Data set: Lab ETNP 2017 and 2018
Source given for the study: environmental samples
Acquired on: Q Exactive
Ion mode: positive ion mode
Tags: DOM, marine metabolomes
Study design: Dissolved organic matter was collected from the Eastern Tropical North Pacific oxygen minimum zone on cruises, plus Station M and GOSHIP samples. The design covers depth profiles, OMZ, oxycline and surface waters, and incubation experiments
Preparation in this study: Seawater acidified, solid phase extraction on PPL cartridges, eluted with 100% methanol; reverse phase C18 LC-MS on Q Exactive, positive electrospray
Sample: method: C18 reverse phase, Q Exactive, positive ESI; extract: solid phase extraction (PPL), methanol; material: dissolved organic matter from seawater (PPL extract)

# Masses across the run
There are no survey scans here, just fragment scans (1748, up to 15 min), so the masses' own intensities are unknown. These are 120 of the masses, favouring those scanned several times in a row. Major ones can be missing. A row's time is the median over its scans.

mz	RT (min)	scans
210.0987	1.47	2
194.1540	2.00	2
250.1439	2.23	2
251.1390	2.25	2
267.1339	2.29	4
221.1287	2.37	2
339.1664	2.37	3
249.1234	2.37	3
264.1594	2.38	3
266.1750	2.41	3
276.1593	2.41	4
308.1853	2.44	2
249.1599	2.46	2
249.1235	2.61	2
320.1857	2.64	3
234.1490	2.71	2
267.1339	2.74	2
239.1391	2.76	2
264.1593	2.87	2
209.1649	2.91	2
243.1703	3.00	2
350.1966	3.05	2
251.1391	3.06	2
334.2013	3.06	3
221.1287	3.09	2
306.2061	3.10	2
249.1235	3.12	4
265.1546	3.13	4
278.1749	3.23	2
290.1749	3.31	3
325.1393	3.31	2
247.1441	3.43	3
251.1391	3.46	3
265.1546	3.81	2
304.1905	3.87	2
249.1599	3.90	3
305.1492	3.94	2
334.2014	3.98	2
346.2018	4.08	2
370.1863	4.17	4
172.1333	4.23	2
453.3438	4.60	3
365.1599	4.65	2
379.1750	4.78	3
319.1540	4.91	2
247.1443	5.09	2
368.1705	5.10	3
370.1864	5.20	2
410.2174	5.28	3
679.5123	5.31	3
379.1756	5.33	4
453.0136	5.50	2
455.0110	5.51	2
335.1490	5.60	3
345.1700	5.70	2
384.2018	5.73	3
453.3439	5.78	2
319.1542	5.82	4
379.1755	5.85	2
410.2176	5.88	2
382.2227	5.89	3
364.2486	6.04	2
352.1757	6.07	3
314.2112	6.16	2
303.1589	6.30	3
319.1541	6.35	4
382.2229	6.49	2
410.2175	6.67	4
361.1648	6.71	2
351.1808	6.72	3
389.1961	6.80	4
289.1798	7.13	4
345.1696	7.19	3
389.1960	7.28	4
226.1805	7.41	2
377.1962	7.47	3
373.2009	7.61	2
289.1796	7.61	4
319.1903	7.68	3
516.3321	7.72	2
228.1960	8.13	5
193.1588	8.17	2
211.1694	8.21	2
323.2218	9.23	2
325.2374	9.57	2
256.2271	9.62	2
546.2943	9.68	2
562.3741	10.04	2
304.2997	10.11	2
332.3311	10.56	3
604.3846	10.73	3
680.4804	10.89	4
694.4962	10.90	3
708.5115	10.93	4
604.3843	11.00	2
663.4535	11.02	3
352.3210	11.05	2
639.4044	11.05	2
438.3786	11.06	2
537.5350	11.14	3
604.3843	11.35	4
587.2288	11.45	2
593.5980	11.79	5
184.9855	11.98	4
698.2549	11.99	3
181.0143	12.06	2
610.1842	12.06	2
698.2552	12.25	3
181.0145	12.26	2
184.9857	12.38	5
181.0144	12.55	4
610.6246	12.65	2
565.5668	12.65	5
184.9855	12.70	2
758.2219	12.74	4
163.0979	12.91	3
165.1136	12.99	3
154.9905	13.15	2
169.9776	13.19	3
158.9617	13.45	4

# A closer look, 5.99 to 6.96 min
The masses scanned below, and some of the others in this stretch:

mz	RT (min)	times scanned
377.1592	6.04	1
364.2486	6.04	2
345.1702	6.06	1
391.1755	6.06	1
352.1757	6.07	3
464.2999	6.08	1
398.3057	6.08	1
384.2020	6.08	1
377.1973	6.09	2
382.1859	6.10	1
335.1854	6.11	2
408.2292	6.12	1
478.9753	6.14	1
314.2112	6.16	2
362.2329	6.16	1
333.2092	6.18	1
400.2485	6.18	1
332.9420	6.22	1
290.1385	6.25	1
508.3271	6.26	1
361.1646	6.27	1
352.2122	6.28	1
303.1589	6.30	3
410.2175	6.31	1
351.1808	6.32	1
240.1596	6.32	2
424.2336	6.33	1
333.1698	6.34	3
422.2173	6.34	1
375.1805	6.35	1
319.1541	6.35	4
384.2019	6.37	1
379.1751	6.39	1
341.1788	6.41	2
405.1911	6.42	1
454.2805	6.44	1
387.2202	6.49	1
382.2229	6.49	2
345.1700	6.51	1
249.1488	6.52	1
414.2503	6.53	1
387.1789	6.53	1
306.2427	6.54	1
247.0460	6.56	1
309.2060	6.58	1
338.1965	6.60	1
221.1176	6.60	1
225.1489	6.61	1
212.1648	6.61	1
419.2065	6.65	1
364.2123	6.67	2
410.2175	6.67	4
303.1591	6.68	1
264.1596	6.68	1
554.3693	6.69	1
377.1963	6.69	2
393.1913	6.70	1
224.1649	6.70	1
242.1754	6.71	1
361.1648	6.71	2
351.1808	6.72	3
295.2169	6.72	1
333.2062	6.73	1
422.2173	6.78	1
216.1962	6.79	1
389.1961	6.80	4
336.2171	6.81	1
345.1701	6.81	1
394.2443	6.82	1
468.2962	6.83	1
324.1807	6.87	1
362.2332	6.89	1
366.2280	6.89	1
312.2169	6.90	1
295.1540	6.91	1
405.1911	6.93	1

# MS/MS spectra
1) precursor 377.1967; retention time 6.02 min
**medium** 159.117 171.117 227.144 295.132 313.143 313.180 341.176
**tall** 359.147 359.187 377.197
Ion C21H29O6+, likely [M+H]+ of C21H28O6; structure open.
Fragment ions:
159.117 C12H15+
171.117 C13H15+
227.144 C16H19O+
313.143 C19H21O4+
313.180 C20H25O3+ (loss of CH2O2 + H2O)
377.197 C21H29O6+ precursor

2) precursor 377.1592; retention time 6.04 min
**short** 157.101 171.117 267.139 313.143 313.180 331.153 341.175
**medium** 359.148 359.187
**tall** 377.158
Ion C20H25O7+, likely [M+H]+ of C20H24O7; structure open.
Fragment ions:
157.101 C12H13+
171.117 C13H15+
267.139 C18H19O2+
313.143 C19H21O4+ (loss of CH2O2 + H2O)
331.153 C19H23O5+ (loss of CH2O2)
377.158 C20H25O7+ precursor

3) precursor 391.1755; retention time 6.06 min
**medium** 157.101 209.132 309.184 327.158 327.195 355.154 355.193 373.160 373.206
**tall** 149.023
Mass differences fit 2 H2O to 355.154, CH2O2 + H2O to 327.158. Small ions: 157.101 C12H13+.

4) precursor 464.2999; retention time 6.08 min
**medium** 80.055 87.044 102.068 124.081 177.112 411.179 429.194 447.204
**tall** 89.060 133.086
Ranked ion formulas (unconfirmed): C26H42NO6+ 0.12. Small ions: 133.086 C6H13O3+, 89.060 C4H9O2+, 87.044 C4H7O2+. Commonly read as 133.086 (polyethylene glycol unit), 89.060 (polyethylene glycol unit), though other structures fit.

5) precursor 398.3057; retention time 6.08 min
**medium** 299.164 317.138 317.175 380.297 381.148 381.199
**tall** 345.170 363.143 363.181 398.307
Tentative composition C26H40NO2+. This ion alone may not settle the call. Some main peaks are unassigned, so the spectrum may be mixed.

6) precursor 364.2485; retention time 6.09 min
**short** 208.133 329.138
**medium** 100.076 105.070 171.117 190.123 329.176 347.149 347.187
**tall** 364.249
Tentative composition C21H34NO4+.
Fragment ions:
100.076 C5H10NO+
105.070 C8H9+
171.117 C13H15+
190.123 C12H16NO+
208.133 C12H18NO2+
364.249 C21H34NO4+ precursor

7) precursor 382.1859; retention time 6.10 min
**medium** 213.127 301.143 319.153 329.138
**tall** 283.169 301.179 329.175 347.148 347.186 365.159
Ion C19H28NO7+, likely [M+NH4]+ of C19H24O7; structure open.
Fragment ions:
213.127 C15H17O+
301.143 C18H21O4+
319.153 C18H23O5+ (loss of CH5NO2)
329.138 C19H21O5+ (loss of 2 H2O + NH3)
347.148 C19H23O6+ (loss of H2O + NH3)
365.159 C19H25O7+ (loss of NH3)

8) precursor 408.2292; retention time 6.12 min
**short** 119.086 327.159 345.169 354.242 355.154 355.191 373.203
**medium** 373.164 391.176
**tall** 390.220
Ion C23H35ClNO3+, likely [M+H]+ of C23H34ClNO3; structure open. This scan alone may not settle the call.
Possible structures for C23H34ClNO3 [M+H]+ (probability):
Pinnarine, CC1=CCC2CCCC3(CCCC3C(C)C=CC(O)C=C(Cl)CCOC1=O)N2 (9%)
CC1C=CC(O)C=C(Cl)CCOC(=O)C2CCC3CCCC4(CCCC14)N3C2 (4%)
none of these (87%)
Fragment ions:
354.242 C23H32NO2+
390.220 C23H33ClNO2+ (loss of H2O)

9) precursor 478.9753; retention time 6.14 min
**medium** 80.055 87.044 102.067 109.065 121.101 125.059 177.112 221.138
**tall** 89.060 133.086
Small ions: 133.086 C6H13O3+, 121.101 C9H13+, 109.065 C7H9O+, 89.060 C4H9O2+, 87.044 C4H7O2+. Commonly read as 133.086 (polyethylene glycol unit), 89.060 (polyethylene glycol unit), though other structures fit.

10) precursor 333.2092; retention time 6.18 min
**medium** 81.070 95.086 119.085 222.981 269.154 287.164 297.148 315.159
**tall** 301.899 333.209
Small ions: 119.085 C9H11+, 95.086 C7H11+, 81.070 C6H9+.

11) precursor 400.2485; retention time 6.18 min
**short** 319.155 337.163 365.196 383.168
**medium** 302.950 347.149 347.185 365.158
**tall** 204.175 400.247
Tentative composition C24H34NO4+.

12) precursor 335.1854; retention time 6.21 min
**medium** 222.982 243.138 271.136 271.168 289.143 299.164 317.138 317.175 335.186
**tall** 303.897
The ion is C19H27O5+. This scan alone may not settle the call.

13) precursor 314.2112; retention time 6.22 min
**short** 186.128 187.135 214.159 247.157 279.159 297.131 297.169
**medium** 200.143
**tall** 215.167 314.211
The ion is C20H28NO2+. This scan alone may not settle the call.
Fragment ions:
200.143 C14H18N+
214.159 C15H20N+
215.167 C15H21N+•
314.211 C20H28NO2+ precursor

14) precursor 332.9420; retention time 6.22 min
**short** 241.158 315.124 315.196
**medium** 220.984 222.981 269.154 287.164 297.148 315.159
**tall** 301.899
Mass differences fit CH5N to 301.899.

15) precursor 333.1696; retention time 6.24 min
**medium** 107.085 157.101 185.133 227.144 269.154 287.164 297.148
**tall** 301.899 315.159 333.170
The ion is C19H25O5+.
Fragment ions:
107.085 C8H11+
157.101 C12H13+
185.133 C14H17+
227.144 C16H19O+
269.154 C18H21O2+ (loss of CH2O2 + H2O)
287.164 C18H23O3+ (loss of CH2O2)
297.148 C19H21O3+ (loss of 2 H2O)
315.159 C19H23O4+ (loss of H2O)
333.170 C19H25O5+ precursor

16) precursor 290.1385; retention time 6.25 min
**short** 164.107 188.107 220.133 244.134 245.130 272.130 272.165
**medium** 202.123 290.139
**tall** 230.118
The ion is C16H20NO4+.
Fragment ions:
188.107 C12H14NO+
202.123 C13H16NO+ (loss of C3H4O3)
230.118 C14H16NO2+ (loss of C2H4O2)
244.134 C15H18NO2+ (loss of CH2O2)
290.139 C16H20NO4+ precursor

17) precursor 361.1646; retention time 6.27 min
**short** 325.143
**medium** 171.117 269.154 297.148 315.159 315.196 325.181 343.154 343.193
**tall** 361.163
Ion C20H25O6+, likely [M+H]+ of C20H24O6; structure open.
Fragment ions:
171.117 C13H15+
269.154 C18H21O2+ (loss of C2H4O4)
297.148 C19H21O3+ (loss of CH2O2 + H2O)
315.159 C19H23O4+ (loss of CH2O2)
325.143 C20H21O4+ (loss of 2 H2O)
343.154 C20H23O5+ (loss of H2O)
361.163 C20H25O6+ precursor

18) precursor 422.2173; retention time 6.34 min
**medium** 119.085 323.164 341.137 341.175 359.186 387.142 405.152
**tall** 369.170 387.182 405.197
Ion C22H32NO7+, likely [M+NH4]+ of C22H28O7; structure open.

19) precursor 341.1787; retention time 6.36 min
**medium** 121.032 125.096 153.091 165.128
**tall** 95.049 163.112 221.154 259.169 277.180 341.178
Ranked ion formulas (unconfirmed): C18H29O4S+ 0.29. Small ions: 165.128 C11H17O+, 163.112 C11H15O+, 153.091 C9H13O2+, 125.096 C8H13O+, 95.049 C6H7O+.

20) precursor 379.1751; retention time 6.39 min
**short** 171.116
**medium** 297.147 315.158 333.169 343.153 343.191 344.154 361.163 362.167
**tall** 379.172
Mass differences fit 2 H2O to 343.153, CH2O2 to 333.169. Small ions: 171.116 C13H15+.

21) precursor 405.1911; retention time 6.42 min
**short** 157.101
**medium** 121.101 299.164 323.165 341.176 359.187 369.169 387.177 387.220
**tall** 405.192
Comes out with scan 18, and together they fit one molecule, C22H28O7, as [M+NH4]+ there and [M+H]+ here. That would make the ion C22H29O7+.
Fragment ions:
121.101 C9H13+
157.101 C12H13+
299.164 C19H23O3+
323.165 C21H23O3+
369.169 C22H25O5+ (loss of 2 H2O)
405.192 C22H29O7+ precursor

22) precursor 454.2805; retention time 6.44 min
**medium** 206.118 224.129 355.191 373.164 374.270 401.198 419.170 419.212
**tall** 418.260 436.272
Mass differences fit 2 H2O to 418.260.

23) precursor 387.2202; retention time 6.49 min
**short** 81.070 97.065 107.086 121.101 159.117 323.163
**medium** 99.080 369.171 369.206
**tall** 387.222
Small ions: 159.117 C12H15+, 121.101 C9H13+, 107.086 C8H11+, 99.080 C6H11O+, 97.065 C6H9O+, 81.070 C6H9+.

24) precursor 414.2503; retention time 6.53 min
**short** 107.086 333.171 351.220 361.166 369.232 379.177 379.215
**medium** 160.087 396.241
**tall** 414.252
Tentative composition C22H32N5O3+.

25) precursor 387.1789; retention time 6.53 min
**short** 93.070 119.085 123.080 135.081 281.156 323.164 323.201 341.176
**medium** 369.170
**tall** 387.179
Tentative composition C22H27O6+. This ion alone may not settle the call.
Fragment ions:
93.070 C7H9+
119.085 C9H11+
123.080 C8H11O+
135.081 C9H11O+
323.164 C21H23O3+ (loss of CH2O2 + H2O)
369.170 C22H25O5+ (loss of H2O)
387.179 C22H27O6+ precursor

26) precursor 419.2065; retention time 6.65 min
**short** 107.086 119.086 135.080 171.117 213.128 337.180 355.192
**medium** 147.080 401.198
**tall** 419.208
The ion is C23H31O7+.
Possible structures for C23H30O7 [M+H]+ (probability):
CC12CCC(=O)C=C1CCC1C2C(=O)CC2(C)C1CCC2(O)C(=O)C(O)CC(=O)O (6%)
CC12C(=CC(=O)C3OC31)CC(C(=O)O)C1C2CCC2(C)C1CCC2(O)CCC(=O)O (4%)
none of these (90%)
Fragment ions:
107.086 C8H11+
119.086 C9H11+
135.080 C9H11O+
147.080 C10H11O+
171.117 C13H15+
213.128 C15H17O+
337.180 C22H25O3+
419.208 C23H31O7+ precursor

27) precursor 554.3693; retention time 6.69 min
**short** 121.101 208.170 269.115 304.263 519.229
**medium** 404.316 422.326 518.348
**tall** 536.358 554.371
Level 4: C30H51NO8 | [M+H]+.
Fragment ions:
121.101 C9H13+
208.170 C13H22NO+
304.263 C20H34NO+
404.316 C25H42NO3+
422.326 C25H44NO4+
518.348 C30H48NO6+ (loss of 2 H2O)
536.358 C30H50NO7+ (loss of H2O)
554.371 C30H52NO8+ precursor

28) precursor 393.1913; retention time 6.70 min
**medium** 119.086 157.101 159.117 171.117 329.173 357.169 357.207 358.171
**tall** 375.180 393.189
Ion C21H29O7+, likely [M+H]+ of C21H28O7; structure open.
Fragment ions:
119.086 C9H11+
157.101 C12H13+
159.117 C12H15+
171.117 C13H15+
357.169 C21H25O5+ (loss of 2 H2O)
375.180 C21H27O6+ (loss of H2O)
393.189 C21H29O7+ precursor

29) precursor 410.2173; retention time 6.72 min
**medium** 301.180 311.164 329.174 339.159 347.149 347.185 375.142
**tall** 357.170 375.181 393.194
Comes out with scan 28, and together they fit one molecule, C21H28O7, as [M+H]+ there and [M+NH4]+ here. From this scan alone: Mass differences fit H2O + NH3 to 375.181.

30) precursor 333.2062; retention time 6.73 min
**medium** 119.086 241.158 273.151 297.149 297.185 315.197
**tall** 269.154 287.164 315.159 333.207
The ion is C20H29O4+.
Fragment ions:
119.086 C9H11+
241.158 C17H21O+ (loss of C3H8O3)
269.154 C18H21O2+
287.164 C18H23O3+ (loss of C2H6O)
297.185 C20H25O2+ (loss of 2 H2O)
333.207 C20H29O4+ precursor

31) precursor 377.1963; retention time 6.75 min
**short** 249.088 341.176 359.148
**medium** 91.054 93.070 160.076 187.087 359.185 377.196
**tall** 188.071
Ion C21H29O6+, likely [M+H]+ of C21H28O6; structure open. Some main peaks are unassigned, so the spectrum may be mixed.

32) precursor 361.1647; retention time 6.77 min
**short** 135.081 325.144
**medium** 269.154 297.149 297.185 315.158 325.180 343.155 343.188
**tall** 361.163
Ion C20H25O6+, likely [M+H]+ of C20H24O6; structure open.
Fragment ions:
135.081 C9H11O+
269.154 C18H21O2+ (loss of C2H4O4)
297.149 C19H21O3+ (loss of CH2O2 + H2O)
325.144 C20H21O4+ (loss of 2 H2O)
343.155 C20H23O5+ (loss of H2O)
361.163 C20H25O6+ precursor

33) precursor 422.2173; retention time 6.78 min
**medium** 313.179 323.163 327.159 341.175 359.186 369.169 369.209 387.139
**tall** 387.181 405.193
Ion C22H32NO7+, likely [M+NH4]+ of C22H28O7; structure open.
Fragment ions:
313.179 C20H25O3+
323.163 C21H23O3+
327.159 C20H23O4+
341.175 C21H25O4+
359.186 C21H27O5+ (loss of CH5NO2)
369.169 C22H25O5+ (loss of 2 H2O + NH3)
387.181 C22H27O6+ (loss of H2O + NH3)

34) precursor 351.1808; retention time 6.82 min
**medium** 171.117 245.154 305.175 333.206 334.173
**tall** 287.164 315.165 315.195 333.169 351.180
Ion C19H27O6+, likely [M+H]+ of C19H26O6; structure open.
Fragment ions:
171.117 C13H15+
245.154 C16H21O2+
287.164 C18H23O3+ (loss of CH2O2 + H2O)
305.175 C18H25O4+ (loss of CH2O2)
333.169 C19H25O5+ (loss of H2O)
351.180 C19H27O6+ precursor

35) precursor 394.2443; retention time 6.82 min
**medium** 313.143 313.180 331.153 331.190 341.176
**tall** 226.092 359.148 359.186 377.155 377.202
No annotation.

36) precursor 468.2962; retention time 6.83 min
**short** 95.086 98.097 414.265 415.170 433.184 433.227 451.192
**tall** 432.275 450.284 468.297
Ion C25H42NO7+, likely [M+H]+ of C25H41NO7; structure open.
Fragment ions:
95.086 C7H11+
98.097 C6H12N+
414.265 C25H36NO4+ (loss of 3 H2O)
432.275 C25H38NO5+ (loss of 2 H2O)
450.284 C25H40NO6+ (loss of H2O)
468.297 C25H42NO7+ precursor

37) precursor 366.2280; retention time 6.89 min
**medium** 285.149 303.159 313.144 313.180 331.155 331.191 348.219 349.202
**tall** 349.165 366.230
Tentative composition C20H32NO5+. This scan alone may not settle the call.
Fragment ions:
285.149 C18H21O3+
303.159 C18H23O4+
313.180 C20H25O3+ (loss of 2 H2O + NH3)
331.191 C20H27O4+ (loss of H2O + NH3)
366.230 C20H32NO5+ precursor

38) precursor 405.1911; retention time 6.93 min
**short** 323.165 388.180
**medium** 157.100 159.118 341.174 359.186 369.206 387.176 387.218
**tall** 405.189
Ion C22H29O7+, likely [M+H]+ of C22H28O7; structure open.
Possible structures for C22H28O7 [M+H]+ (probability):
Scytalidic-acid, CCCCCC1CC2=C(CC(O)(CCCC)CC3=C1C(=O)OC3=O)C(=O)OC2=O (16%)
5-hydroxy-deoxyscytalidin, CCCCCC1CC2=C(C(=O)OC2=O)C(O)C(CCCC)CC2=C1C(=O)OC2=O (3%)
none of these (81%)
Fragment ions:
157.100 C12H13+
159.118 C12H15+
323.165 C21H23O3+
341.174 C21H25O4+ (loss of CH2O2 + H2O)
359.186 C21H27O5+ (loss of CH2O2)
405.189 C22H29O7+ precursor

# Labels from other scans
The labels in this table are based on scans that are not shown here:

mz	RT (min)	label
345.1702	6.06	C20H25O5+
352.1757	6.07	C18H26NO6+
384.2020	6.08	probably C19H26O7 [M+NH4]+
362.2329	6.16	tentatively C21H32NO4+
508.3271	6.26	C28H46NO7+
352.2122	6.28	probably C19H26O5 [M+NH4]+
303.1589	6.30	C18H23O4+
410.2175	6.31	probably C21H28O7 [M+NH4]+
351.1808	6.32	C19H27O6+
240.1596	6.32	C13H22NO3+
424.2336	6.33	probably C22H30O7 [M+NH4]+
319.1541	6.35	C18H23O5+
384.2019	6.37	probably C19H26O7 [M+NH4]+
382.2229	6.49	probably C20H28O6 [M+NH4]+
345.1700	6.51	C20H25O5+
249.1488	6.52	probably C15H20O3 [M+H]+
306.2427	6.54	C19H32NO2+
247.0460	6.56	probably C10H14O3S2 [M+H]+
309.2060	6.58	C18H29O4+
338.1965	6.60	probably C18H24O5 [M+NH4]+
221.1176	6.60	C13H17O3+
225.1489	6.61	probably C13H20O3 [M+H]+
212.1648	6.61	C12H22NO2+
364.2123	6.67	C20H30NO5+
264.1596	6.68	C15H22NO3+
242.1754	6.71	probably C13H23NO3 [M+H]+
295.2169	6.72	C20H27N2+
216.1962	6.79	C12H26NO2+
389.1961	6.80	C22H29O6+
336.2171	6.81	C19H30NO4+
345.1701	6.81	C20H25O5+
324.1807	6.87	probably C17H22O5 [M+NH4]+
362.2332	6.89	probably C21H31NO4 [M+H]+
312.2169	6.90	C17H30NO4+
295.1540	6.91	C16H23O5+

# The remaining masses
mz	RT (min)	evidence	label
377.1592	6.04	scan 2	probably C20H24O7 [M+H]+
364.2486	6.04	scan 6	tentatively C21H34NO4+
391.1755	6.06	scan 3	unassigned
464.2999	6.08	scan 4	unassigned
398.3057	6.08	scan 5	tentatively C26H40NO2+ (the spectrum may be mixed)
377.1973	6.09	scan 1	probably C21H28O6 [M+H]+
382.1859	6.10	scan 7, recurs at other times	probably C19H24O7 [M+NH4]+ (perhaps background, or a peak's tail)
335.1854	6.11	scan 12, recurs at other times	probably C19H27O5+ (perhaps background, or a peak's tail)
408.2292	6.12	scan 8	probably C23H34ClNO3 [M+H]+
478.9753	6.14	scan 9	unassigned
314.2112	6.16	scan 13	probably C20H28NO2+
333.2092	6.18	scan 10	unassigned
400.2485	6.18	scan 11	tentatively C24H34NO4+
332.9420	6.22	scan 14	unassigned
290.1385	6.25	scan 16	C16H20NO4+
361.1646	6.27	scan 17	probably C20H24O6 [M+H]+
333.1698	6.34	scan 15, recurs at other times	C19H25O5+ (perhaps background, or a peak's tail)
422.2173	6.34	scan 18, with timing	probably [M+NH4]+ of the molecule that gives 405.1911 (C22H28O7)
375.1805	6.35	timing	probably [M+H-H2O]+ of the molecule that gives 410.2175 (C21H28O7)
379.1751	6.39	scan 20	unassigned
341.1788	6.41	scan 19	unassigned
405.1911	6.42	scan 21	probably C22H28O7 [M+H]+
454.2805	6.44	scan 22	unassigned
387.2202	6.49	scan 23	unassigned
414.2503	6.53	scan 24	tentatively C22H32N5O3+
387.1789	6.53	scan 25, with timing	tentatively C22H27O6+, though it may just be [M+Na]+ of the molecule that gives 382.2229 (C20H28O6)
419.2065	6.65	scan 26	C23H31O7+
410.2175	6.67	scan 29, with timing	probably [M+NH4]+ of the molecule that gives 393.1913 (C21H28O7)
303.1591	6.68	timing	probably [M+H-H2O]+ of the molecule that gives 338.1965 (C18H24O5)
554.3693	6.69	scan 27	probably C30H51NO8 [M+H]+
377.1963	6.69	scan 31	probably C21H28O6 [M+H]+ (the spectrum may be mixed)
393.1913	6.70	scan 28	probably C21H28O7 [M+H]+
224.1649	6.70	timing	probably [M+H-H2O]+ of the molecule that gives 242.1754 (C13H23NO3)
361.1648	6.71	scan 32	probably C20H24O6 [M+H]+
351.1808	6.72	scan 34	probably C19H26O6 [M+H]+
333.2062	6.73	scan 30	C20H29O4+
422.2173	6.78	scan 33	probably C22H28O7 [M+NH4]+
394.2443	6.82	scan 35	unassigned
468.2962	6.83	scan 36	probably C25H41NO7 [M+H]+
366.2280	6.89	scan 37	tentatively C20H32NO5+
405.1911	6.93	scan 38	probably C22H28O7 [M+H]+

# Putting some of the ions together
- At 6.31 min, 2 masses probably come from one molecule, C21H28O7: 410.2175 [M+NH4]+ and 375.1805 [M+H-H2O]+.
- At 6.42 min, 2 masses probably come from one molecule, C22H28O7: 405.1911 [M+H]+ and 422.2173 [M+NH4]+.
- At 6.60 min, 2 masses probably come from one molecule, C18H24O5: 338.1965 [M+NH4]+ and 303.1591 [M+H-H2O]+.
- At 6.70 min, 2 masses probably come from one molecule, C21H28O7: 393.1913 [M+H]+ and 410.2175 [M+NH4]+.
- At 6.71 min, 2 masses probably come from one molecule, C13H23NO3: 242.1754 [M+H]+ and 224.1649 [M+H-H2O]+.